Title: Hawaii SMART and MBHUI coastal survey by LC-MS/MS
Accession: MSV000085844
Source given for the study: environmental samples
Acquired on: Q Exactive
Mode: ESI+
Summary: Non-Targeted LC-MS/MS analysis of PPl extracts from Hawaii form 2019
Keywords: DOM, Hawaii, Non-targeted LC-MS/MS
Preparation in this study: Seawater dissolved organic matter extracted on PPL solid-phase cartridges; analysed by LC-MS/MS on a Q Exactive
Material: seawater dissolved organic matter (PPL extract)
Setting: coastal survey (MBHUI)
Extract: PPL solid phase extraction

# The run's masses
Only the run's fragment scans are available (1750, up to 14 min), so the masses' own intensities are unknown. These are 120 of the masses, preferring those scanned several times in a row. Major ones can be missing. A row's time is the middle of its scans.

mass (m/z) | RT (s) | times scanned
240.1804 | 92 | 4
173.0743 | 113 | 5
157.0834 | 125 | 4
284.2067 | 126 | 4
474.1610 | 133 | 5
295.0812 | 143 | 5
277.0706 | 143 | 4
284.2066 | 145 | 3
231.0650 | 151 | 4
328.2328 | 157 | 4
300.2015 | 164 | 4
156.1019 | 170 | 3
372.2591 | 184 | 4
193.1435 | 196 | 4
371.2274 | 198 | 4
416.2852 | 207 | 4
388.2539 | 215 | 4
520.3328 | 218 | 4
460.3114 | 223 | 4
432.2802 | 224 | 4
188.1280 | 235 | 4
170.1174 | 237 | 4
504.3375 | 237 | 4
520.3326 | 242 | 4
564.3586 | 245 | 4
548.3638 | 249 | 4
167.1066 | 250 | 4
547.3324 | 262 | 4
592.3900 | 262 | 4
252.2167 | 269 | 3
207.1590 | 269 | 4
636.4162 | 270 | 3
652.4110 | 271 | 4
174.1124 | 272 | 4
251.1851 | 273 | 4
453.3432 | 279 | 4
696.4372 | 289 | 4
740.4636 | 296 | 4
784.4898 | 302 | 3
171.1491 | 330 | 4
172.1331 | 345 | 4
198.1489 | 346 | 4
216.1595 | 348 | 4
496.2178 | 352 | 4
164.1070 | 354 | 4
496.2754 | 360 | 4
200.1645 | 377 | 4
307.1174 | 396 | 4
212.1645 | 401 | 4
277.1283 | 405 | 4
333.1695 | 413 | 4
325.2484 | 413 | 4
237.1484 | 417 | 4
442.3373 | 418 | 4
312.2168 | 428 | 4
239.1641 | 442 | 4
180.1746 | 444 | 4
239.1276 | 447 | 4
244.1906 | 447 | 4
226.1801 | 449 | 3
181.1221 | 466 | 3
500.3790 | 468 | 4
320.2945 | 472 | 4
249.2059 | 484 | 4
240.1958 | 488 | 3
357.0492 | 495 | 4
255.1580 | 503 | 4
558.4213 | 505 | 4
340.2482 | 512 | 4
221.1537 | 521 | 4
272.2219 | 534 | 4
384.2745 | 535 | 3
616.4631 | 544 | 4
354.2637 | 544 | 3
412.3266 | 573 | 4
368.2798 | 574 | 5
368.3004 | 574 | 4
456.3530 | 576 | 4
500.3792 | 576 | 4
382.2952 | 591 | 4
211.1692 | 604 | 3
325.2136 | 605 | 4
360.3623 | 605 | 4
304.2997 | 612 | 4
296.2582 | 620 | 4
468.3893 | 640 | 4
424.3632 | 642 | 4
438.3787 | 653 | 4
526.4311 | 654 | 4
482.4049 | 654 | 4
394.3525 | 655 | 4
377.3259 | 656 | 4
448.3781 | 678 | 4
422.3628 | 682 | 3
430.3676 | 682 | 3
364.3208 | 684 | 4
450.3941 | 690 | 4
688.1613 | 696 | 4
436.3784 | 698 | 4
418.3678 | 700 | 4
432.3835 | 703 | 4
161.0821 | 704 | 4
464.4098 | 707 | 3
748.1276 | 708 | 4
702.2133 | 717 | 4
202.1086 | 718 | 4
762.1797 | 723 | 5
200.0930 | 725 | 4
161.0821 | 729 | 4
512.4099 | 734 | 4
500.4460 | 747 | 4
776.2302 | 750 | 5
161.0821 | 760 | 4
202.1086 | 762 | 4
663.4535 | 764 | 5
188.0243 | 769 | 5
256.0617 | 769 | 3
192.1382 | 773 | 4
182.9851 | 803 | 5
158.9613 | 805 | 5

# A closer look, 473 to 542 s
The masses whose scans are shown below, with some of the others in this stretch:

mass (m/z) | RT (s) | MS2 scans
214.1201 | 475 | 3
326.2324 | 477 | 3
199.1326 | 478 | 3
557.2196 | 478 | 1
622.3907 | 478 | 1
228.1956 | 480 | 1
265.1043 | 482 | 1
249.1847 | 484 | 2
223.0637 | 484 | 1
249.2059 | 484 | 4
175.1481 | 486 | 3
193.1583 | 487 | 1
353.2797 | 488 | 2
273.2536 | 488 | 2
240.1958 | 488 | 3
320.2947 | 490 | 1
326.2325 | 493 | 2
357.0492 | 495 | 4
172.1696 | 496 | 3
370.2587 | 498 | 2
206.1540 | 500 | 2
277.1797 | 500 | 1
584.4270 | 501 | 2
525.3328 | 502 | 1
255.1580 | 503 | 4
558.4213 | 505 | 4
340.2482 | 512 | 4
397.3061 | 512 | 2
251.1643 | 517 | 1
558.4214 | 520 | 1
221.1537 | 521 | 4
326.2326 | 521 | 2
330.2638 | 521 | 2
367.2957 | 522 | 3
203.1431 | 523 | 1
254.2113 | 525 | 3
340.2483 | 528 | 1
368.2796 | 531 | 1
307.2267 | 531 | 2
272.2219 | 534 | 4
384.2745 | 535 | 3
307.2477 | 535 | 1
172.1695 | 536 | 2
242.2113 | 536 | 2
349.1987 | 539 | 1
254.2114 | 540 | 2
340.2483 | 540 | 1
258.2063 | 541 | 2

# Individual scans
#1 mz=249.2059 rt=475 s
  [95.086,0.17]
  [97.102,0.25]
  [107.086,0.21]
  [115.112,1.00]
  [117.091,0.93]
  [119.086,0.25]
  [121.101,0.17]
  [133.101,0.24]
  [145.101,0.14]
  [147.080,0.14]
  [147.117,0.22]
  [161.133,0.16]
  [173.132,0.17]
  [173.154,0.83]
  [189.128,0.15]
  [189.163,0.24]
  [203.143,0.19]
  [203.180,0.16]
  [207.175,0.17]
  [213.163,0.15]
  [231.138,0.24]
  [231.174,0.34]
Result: Likely formula C13H28O4 ([M+H]+, ion C13H29O4+). Confidence 0.92. Likely class: Organooxygen compounds.
Assigned peaks:
173.154 C10H21O2+ loss of C3H8O2
161.133 C12H17+
147.117 C11H15+
133.101 C10H13+
121.101 C9H13+
119.086 C9H11+
117.091 C6H13O2+
115.112 C7H15O+
107.086 C8H11+
97.102 C7H13+
95.086 C7H11+

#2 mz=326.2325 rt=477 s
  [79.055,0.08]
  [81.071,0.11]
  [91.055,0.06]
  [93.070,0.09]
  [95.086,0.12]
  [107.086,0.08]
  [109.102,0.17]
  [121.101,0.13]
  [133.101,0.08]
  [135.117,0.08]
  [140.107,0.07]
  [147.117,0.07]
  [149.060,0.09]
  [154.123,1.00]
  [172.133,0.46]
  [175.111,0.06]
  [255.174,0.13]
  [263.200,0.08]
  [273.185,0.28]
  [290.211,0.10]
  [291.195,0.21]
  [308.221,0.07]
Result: Likely formula C18H31NO4 ([M+H]+, ion C18H32NO4+). Confidence 0.83.
Assigned peaks:
290.211 C18H28NO2+ loss of 2 H2O
273.185 C18H25O2+ loss of 2 H2O + NH3
175.111 C12H15O+
172.133 C9H18NO2+
154.123 C9H16NO+
149.060 C9H9O2+
147.117 C11H15+
140.107 C8H14NO+
135.117 C10H15+
133.101 C10H13+
121.101 C9H13+
109.102 C8H13+
107.086 C8H11+
95.086 C7H11+
93.070 C7H9+
91.055 C7H7+
81.071 C6H9+
79.055 C6H7+

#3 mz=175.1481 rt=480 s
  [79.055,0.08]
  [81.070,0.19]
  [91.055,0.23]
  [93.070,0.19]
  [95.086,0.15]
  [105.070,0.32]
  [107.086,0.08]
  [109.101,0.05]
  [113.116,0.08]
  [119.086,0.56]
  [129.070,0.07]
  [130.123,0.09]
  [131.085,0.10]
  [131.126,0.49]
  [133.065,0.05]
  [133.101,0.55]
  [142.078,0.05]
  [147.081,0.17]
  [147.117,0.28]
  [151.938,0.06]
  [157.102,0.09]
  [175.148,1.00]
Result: Ion formula C13H19+; adduct and structure open. Possibly formed in the source. Confidence 1.00.
Assigned peaks:
175.148 precursor
147.117 C11H15+ loss of C2H4
133.101 C10H13+ loss of C3H6
131.085 C10H11+ loss of C3H8
119.086 C9H11+ loss of C4H8
109.101 C8H13+ loss of C5H6
107.086 C8H11+ loss of C5H8
105.070 C8H9+ loss of C5H10
95.086 C7H11+ loss of C6H8
93.070 C7H9+ loss of C6H10
91.055 C7H7+ loss of C6H12
81.070 C6H9+ loss of C7H10
79.055 C6H7+ loss of C7H12

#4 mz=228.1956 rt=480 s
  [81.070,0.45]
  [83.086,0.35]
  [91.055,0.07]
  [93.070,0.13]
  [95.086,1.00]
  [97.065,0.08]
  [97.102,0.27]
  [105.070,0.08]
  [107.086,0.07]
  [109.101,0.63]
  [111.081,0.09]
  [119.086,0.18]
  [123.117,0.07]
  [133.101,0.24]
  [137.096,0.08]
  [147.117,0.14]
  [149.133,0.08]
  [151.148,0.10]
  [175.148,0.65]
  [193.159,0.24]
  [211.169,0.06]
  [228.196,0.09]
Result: Ion formula C13H26NO2+; adduct and structure open. Confidence 1.00.
Assigned peaks:
228.196 precursor
211.169 C13H23O2+ loss of NH3
193.159 C13H21O+ loss of H2O + NH3
175.148 C13H19+ loss of 2 H2O + NH3
151.148 C11H19+ loss of C2H7NO2
149.133 C11H17+
147.117 C11H15+
133.101 C10H13+
123.117 C9H15+
119.086 C9H11+
111.081 C7H11O+
109.101 C8H13+
107.086 C8H11+
105.070 C8H9+
97.102 C7H13+
97.065 C6H9O+
95.086 C7H11+
93.070 C7H9+
91.055 C7H7+
83.086 C6H11+
81.070 C6H9+

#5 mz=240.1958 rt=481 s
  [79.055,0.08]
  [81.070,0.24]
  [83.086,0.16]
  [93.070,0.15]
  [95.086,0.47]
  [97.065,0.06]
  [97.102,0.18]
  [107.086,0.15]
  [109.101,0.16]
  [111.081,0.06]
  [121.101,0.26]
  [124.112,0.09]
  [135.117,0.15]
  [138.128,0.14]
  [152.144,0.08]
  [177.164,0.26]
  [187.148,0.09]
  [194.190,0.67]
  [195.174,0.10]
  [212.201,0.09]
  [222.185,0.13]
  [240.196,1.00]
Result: Ion formula C14H26NO2+; adduct and structure open. Confidence 1.00.
Assigned peaks:
240.196 precursor
222.185 C14H24NO+ loss of H2O
212.201 C13H26NO+ loss of CO
195.174 C13H23O+ loss of CH3NO
194.190 C13H24N+ loss of CH2O2
187.148 C14H19+ loss of 2 H2O + NH3
177.164 C13H21+ loss of CH5NO2
152.144 C10H18N+ loss of C4H8O2
138.128 C9H16N+
135.117 C10H15+
124.112 C8H14N+
121.101 C9H13+
111.081 C7H11O+
109.101 C8H13+
107.086 C8H11+
97.102 C7H13+
97.065 C6H9O+
95.086 C7H11+
93.070 C7H9+
83.086 C6H11+
81.070 C6H9+
79.055 C6H7+

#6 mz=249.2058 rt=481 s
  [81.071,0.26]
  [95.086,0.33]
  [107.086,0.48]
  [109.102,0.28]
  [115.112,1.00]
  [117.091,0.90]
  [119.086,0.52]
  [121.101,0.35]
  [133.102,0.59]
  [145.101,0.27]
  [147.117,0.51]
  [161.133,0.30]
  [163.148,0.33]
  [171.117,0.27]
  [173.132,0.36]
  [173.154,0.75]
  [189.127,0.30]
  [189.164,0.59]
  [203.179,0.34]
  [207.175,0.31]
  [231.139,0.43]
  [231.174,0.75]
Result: Likely formula C13H28O4 ([M+H]+, ion C13H29O4+). Confidence 0.90. Likely class: Organooxygen compounds.
Assigned peaks:
173.154 C10H21O2+ loss of C3H8O2
163.148 C12H19+
161.133 C12H17+
147.117 C11H15+
133.102 C10H13+
121.101 C9H13+
119.086 C9H11+
117.091 C6H13O2+
115.112 C7H15O+
109.102 C8H13+
107.086 C8H11+
95.086 C7H11+
81.071 C6H9+

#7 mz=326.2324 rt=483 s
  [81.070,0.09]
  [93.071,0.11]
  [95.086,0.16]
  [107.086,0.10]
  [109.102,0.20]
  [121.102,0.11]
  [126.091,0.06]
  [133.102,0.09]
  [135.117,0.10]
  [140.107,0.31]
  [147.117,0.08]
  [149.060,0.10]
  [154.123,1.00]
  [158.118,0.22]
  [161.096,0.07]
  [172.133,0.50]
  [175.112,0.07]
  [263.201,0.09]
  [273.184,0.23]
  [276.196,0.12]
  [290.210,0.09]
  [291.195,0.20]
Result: Likely formula C18H31NO4 ([M+H]+, ion C18H32NO4+). Confidence 0.83.
Assigned peaks:
291.195 C18H27O3+ loss of H2O + NH3
276.196 C17H26NO2+
263.201 C17H27O2+ loss of CH5NO2
175.112 C12H15O+
172.133 C9H18NO2+
161.096 C11H13O+
158.118 C8H16NO2+
154.123 C9H16NO+
149.060 C9H9O2+
147.117 C11H15+
140.107 C8H14NO+
135.117 C10H15+
133.102 C10H13+
126.091 C7H12NO+
121.102 C9H13+
109.102 C8H13+
107.086 C8H11+
95.086 C7H11+
93.071 C7H9+
81.070 C6H9+

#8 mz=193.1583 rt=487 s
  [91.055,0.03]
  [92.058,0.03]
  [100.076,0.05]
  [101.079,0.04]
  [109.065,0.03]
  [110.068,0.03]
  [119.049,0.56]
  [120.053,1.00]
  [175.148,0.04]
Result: Best ion formula, uncertain: C13H21O+. Possibly formed in the source. Much of the strong signal is not assigned to this ion.

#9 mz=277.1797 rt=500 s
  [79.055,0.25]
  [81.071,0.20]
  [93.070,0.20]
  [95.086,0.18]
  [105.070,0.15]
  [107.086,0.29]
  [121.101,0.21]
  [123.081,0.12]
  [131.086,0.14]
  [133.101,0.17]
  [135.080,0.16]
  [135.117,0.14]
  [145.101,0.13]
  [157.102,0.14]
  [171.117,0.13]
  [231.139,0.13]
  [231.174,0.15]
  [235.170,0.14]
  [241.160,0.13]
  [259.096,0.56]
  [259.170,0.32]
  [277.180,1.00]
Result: Ion formula C17H25O3+; adduct and structure open. Confidence 0.99.
Assigned peaks:
277.180 precursor
259.170 C17H23O2+ loss of H2O
241.160 C17H21O+ loss of 2 H2O
235.170 C15H23O2+ loss of C2H2O
231.139 C15H19O2+ loss of C2H6O
171.117 C13H15+
157.102 C12H13+
145.101 C11H13+
135.117 C10H15+
135.080 C9H11O+
133.101 C10H13+
131.086 C10H11+
123.081 C8H11O+
121.101 C9H13+
107.086 C8H11+
105.070 C8H9+
95.086 C7H11+
93.070 C7H9+
81.071 C6H9+
79.055 C6H7+

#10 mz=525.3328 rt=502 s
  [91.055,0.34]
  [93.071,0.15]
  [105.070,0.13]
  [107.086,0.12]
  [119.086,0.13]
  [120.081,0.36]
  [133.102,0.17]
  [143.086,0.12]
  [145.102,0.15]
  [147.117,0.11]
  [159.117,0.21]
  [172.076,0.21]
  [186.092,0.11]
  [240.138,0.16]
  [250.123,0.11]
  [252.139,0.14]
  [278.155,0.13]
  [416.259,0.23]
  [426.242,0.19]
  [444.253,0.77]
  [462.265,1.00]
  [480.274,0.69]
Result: By mass alone: 159.117 C12H15+, 147.117 C11H15+, 145.102 C11H13+, 143.086 C11H11+, 133.102 C10H13+, 120.081 C8H10N+, 119.086 C9H11+, 107.086 C8H11+, 105.070 C8H9+, 93.071 C7H9+, 91.055 C7H7+. Often a marker: 120.081 (phenylalanine immonium), 91.055 (benzyl or tropylium); isomers are possible. Formula: undetermined. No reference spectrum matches.

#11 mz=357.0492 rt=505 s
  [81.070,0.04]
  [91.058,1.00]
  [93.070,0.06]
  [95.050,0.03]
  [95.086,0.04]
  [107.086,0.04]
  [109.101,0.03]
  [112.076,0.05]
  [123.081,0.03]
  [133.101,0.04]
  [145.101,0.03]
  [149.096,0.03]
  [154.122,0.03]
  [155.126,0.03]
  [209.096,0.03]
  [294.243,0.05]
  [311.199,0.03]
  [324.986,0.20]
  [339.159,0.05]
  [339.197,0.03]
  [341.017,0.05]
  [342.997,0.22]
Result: By mass alone: 93.070 C7H9+. Candidate ion formulas, none certain: C15H18ClN2O2S2+ 0.17. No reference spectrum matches.

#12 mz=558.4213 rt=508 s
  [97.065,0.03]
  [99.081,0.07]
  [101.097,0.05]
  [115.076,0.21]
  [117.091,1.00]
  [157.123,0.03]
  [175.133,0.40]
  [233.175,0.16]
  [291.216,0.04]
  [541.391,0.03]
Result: [M+NH4]+ of C27H56O10; best candidate, uncertain: PPG (9), CC(O)COC(C)COC(C)COC(C)COC(C)COC(C)COC(C)COC(C)COC(C)CO. Confidence 0.67. Likely class: Organooxygen compounds.
Assigned peaks:
233.175 C12H25O4+
175.133 C9H19O3+
117.091 C6H13O2+
115.076 C6H11O2+
101.097 C6H13O+
99.081 C6H11O+
Candidates for C27H56O10 [M+NH4]+, with the chance of each:
PPG (9), CC(O)COC(C)COC(C)COC(C)COC(C)COC(C)COC(C)COC(C)COC(C)CO: 0.67
other: 0.33

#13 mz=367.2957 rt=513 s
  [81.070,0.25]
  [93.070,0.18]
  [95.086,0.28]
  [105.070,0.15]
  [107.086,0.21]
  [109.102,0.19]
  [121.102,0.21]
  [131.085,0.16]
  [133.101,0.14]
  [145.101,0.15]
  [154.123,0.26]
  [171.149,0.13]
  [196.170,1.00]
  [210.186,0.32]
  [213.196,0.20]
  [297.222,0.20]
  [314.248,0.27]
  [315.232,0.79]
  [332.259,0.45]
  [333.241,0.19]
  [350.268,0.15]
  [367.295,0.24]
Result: Neutral losses: H2O + NH3 to 332.259. Candidate ion formulas, none certain: C21H39N2O3+ 0.84. Top candidate: [M+H]+ of C21H38N2O3. Assuming C21H39N2O3+: fragments: 332.259 C21H34NO2+, 314.248 C21H32NO+, 213.196 C12H25N2O+, 210.186 C13H24NO+, 196.170 C12H22NO+, 171.149 C9H19N2O+, 154.123 C9H16NO+, 145.101 C11H13+, 133.101 C10H13+, 131.085 C10H11+, 121.102 C9H13+, 109.102 C8H13+, 107.086 C8H11+, 105.070 C8H9+, 95.086 C7H11+, 93.070 C7H9+, 81.070 C6H9+. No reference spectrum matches.

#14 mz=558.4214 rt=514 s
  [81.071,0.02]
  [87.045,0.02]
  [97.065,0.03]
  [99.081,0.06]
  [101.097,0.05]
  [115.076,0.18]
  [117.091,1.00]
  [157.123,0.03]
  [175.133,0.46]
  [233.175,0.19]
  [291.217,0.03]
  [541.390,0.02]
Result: [M+NH4]+ of C27H56O10; best candidate, uncertain: PPG (9), CC(O)COC(C)COC(C)COC(C)COC(C)COC(C)COC(C)COC(C)COC(C)CO. Confidence 0.67. Likely class: Organooxygen compounds.
Assigned peaks:
233.175 C12H25O4+
175.133 C9H19O3+
117.091 C6H13O2+
115.076 C6H11O2+
101.097 C6H13O+
99.081 C6H11O+
Candidates for C27H56O10 [M+NH4]+, with the chance of each:
PPG (9), CC(O)COC(C)COC(C)COC(C)COC(C)COC(C)COC(C)COC(C)COC(C)CO: 0.67
other: 0.33

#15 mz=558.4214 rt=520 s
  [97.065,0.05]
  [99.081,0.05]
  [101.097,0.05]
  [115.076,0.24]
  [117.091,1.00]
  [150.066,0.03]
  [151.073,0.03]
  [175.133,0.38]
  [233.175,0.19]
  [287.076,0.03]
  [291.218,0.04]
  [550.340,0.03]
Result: [M+NH4]+ of C27H56O10; best candidate, uncertain: PPG (9), CC(O)COC(C)COC(C)COC(C)COC(C)COC(C)COC(C)COC(C)COC(C)CO. Confidence 0.67.
Assigned peaks:
291.218 C15H31O5+
233.175 C12H25O4+
175.133 C9H19O3+
117.091 C6H13O2+
115.076 C6H11O2+
101.097 C6H13O+
99.081 C6H11O+
97.065 C6H9O+
Candidates for C27H56O10 [M+NH4]+, with the chance of each:
PPG (9), CC(O)COC(C)COC(C)COC(C)COC(C)COC(C)COC(C)COC(C)COC(C)CO: 0.67
other: 0.33

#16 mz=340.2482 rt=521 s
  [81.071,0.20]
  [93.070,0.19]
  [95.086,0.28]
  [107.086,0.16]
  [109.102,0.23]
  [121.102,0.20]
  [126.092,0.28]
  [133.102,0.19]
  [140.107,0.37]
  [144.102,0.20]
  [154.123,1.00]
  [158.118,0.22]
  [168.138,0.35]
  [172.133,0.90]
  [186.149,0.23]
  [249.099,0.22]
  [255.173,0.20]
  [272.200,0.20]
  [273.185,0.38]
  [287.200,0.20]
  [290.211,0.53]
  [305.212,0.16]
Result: Likely formula C19H33NO4 ([M+H]+, ion C19H34NO4+). Confidence 0.87.
Assigned peaks:
305.212 C19H29O3+ loss of H2O + NH3
290.211 C18H28NO2+
287.200 C19H27O2+ loss of 2 H2O + NH3
273.185 C18H25O2+
186.149 C10H20NO2+
172.133 C9H18NO2+
168.138 C10H18NO+
158.118 C8H16NO2+
154.123 C9H16NO+
144.102 C7H14NO2+
140.107 C8H14NO+
133.102 C10H13+
126.092 C7H12NO+
121.102 C9H13+
109.102 C8H13+
107.086 C8H11+
95.086 C7H11+
93.070 C7H9+
81.071 C6H9+

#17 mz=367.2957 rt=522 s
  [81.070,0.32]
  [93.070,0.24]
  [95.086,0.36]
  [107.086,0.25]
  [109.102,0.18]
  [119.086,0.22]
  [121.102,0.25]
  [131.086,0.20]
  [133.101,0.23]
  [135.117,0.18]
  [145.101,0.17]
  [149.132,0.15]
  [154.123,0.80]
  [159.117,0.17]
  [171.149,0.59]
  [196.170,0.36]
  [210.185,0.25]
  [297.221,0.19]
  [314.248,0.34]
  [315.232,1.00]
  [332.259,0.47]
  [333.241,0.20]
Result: Neutral losses: H2O + NH3 to 332.259. By mass alone: 159.117 C12H15+, 154.123 C9H16NO+, 145.101 C11H13+, 135.117 C10H15+, 133.101 C10H13+, 131.086 C10H11+, 121.102 C9H13+, 119.086 C9H11+, 109.102 C8H13+, 107.086 C8H11+, 95.086 C7H11+, 93.070 C7H9+, 81.070 C6H9+. Formula: undetermined. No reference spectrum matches.

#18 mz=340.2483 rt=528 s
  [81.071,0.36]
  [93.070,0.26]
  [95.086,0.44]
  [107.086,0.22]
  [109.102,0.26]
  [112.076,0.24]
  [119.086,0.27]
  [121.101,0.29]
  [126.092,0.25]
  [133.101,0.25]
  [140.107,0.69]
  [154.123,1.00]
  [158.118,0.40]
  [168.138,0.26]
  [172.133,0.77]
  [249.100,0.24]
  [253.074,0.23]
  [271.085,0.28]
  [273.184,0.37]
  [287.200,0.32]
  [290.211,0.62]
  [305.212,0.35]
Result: Neutral losses: H2O + NH3 to 305.212. Candidate ion formulas, none certain: C19H34NO4+ 0.82. Assuming C19H34NO4+: peaks explained: 305.212 C19H29O3+, 290.211 C18H28NO2+, 172.133 C9H18NO2+, 168.138 C10H18NO+, 158.118 C8H16NO2+, 154.123 C9H16NO+, 140.107 C8H14NO+, 133.101 C10H13+, 126.092 C7H12NO+, 121.101 C9H13+, 119.086 C9H11+, 112.076 C6H10NO+, 109.102 C8H13+, 107.086 C8H11+, 95.086 C7H11+, 93.070 C7H9+, 81.071 C6H9+. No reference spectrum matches.

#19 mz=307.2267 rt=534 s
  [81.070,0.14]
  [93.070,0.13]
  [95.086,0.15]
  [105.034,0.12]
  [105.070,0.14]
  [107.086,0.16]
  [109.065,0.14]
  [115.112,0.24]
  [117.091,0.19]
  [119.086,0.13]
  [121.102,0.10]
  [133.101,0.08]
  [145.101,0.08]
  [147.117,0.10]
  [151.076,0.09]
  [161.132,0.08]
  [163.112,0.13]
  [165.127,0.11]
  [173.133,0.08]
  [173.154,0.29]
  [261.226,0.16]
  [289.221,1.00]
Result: Ion formula C19H31O3+; adduct and structure open. Confidence 1.00.
Assigned peaks:
173.154 C10H21O2+
173.133 C13H17+
165.127 C11H17O+
163.112 C11H15O+
161.132 C12H17+
151.076 C9H11O2+
147.117 C11H15+
145.101 C11H13+
133.101 C10H13+
121.102 C9H13+
119.086 C9H11+
117.091 C6H13O2+
115.112 C7H15O+
109.065 C7H9O+
107.086 C8H11+
105.070 C8H9+
105.034 C7H5O+
95.086 C7H11+
93.070 C7H9+
81.070 C6H9+

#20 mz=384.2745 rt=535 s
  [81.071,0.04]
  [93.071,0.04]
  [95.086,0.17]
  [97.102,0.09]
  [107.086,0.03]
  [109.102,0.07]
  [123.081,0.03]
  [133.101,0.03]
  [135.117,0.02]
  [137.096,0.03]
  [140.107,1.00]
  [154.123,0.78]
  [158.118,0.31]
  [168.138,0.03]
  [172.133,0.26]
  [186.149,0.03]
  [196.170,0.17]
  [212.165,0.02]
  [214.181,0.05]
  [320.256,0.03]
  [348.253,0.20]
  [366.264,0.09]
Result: Likely formula C21H37NO5 ([M+H]+, ion C21H38NO5+). A better scan would help confirm this. Confidence 0.87.
Assigned peaks:
214.181 C12H24NO2+
196.170 C12H22NO+
172.133 C9H18NO2+
158.118 C8H16NO2+
154.123 C9H16NO+
140.107 C8H14NO+
109.102 C8H13+
97.102 C7H13+
95.086 C7H11+
93.071 C7H9+
Candidates for C21H37NO5 [M+H]+, with the chance of each:
O=C(O)CCCCCCCCCCCC(=O)NCC1CCC(C(=O)O)CC1 (in silico): 0.10
other: 0.90

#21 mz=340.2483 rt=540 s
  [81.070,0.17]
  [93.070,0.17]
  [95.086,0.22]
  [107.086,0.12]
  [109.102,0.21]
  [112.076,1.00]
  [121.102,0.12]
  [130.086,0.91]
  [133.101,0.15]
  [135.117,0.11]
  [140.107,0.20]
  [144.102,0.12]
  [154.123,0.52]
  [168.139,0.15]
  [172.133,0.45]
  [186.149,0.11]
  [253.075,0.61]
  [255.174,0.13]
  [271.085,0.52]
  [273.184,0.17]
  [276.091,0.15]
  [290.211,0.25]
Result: By mass alone: 168.139 C10H18NO+, 144.102 C7H14NO2+, 140.107 C8H14NO+, 135.117 C10H15+, 133.101 C10H13+, 130.086 C6H12NO2+, 121.102 C9H13+, 112.076 C6H10NO+, 109.102 C8H13+, 107.086 C8H11+, 95.086 C7H11+, 93.070 C7H9+, 81.070 C6H9+. Formula: undetermined. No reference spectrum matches.

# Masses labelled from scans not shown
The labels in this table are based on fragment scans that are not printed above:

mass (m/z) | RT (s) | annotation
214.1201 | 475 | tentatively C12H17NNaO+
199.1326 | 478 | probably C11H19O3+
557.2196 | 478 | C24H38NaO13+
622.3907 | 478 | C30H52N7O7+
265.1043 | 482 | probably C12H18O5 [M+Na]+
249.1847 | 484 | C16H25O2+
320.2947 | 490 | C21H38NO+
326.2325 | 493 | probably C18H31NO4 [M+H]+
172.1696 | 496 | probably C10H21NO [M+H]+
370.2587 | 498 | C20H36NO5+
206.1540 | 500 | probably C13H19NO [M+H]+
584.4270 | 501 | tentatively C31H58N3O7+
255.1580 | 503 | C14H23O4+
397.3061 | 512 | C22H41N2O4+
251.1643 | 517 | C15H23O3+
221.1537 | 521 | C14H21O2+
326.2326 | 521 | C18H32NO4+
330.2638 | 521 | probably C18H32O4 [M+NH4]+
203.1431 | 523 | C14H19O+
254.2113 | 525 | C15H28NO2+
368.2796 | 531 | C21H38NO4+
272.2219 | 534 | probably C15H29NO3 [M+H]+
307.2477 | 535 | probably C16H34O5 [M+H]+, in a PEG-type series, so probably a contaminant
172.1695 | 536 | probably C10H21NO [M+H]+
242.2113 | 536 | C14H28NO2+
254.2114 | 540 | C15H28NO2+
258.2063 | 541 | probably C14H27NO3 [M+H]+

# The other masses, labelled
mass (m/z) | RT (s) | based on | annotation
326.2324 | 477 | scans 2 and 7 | probably C18H31NO4 [M+H]+
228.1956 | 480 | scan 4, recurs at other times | C13H26NO2+ (perhaps background, or a peak's tail)
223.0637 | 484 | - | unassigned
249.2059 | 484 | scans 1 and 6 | probably C13H28O4 [M+H]+
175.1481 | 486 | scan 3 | C13H19+
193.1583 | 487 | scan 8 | tentatively C13H21O+ (the spectrum may be mixed)
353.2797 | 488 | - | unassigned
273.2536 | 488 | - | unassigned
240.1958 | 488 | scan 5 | C14H26NO2+
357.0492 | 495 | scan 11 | unassigned
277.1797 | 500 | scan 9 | C17H25O3+
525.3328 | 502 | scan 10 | unassigned
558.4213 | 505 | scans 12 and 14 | tentatively PPG (9), C27H56O10 [M+NH4]+, usually a lab contaminant
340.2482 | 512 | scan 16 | probably C19H33NO4 [M+H]+
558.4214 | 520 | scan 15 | tentatively PPG (9), C27H56O10 [M+NH4]+, usually a lab contaminant
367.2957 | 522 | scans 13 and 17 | unassigned
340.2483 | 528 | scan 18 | unassigned
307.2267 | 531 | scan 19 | C19H31O3+
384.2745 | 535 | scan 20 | probably C21H37NO5 [M+H]+
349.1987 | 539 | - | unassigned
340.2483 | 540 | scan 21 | unassigned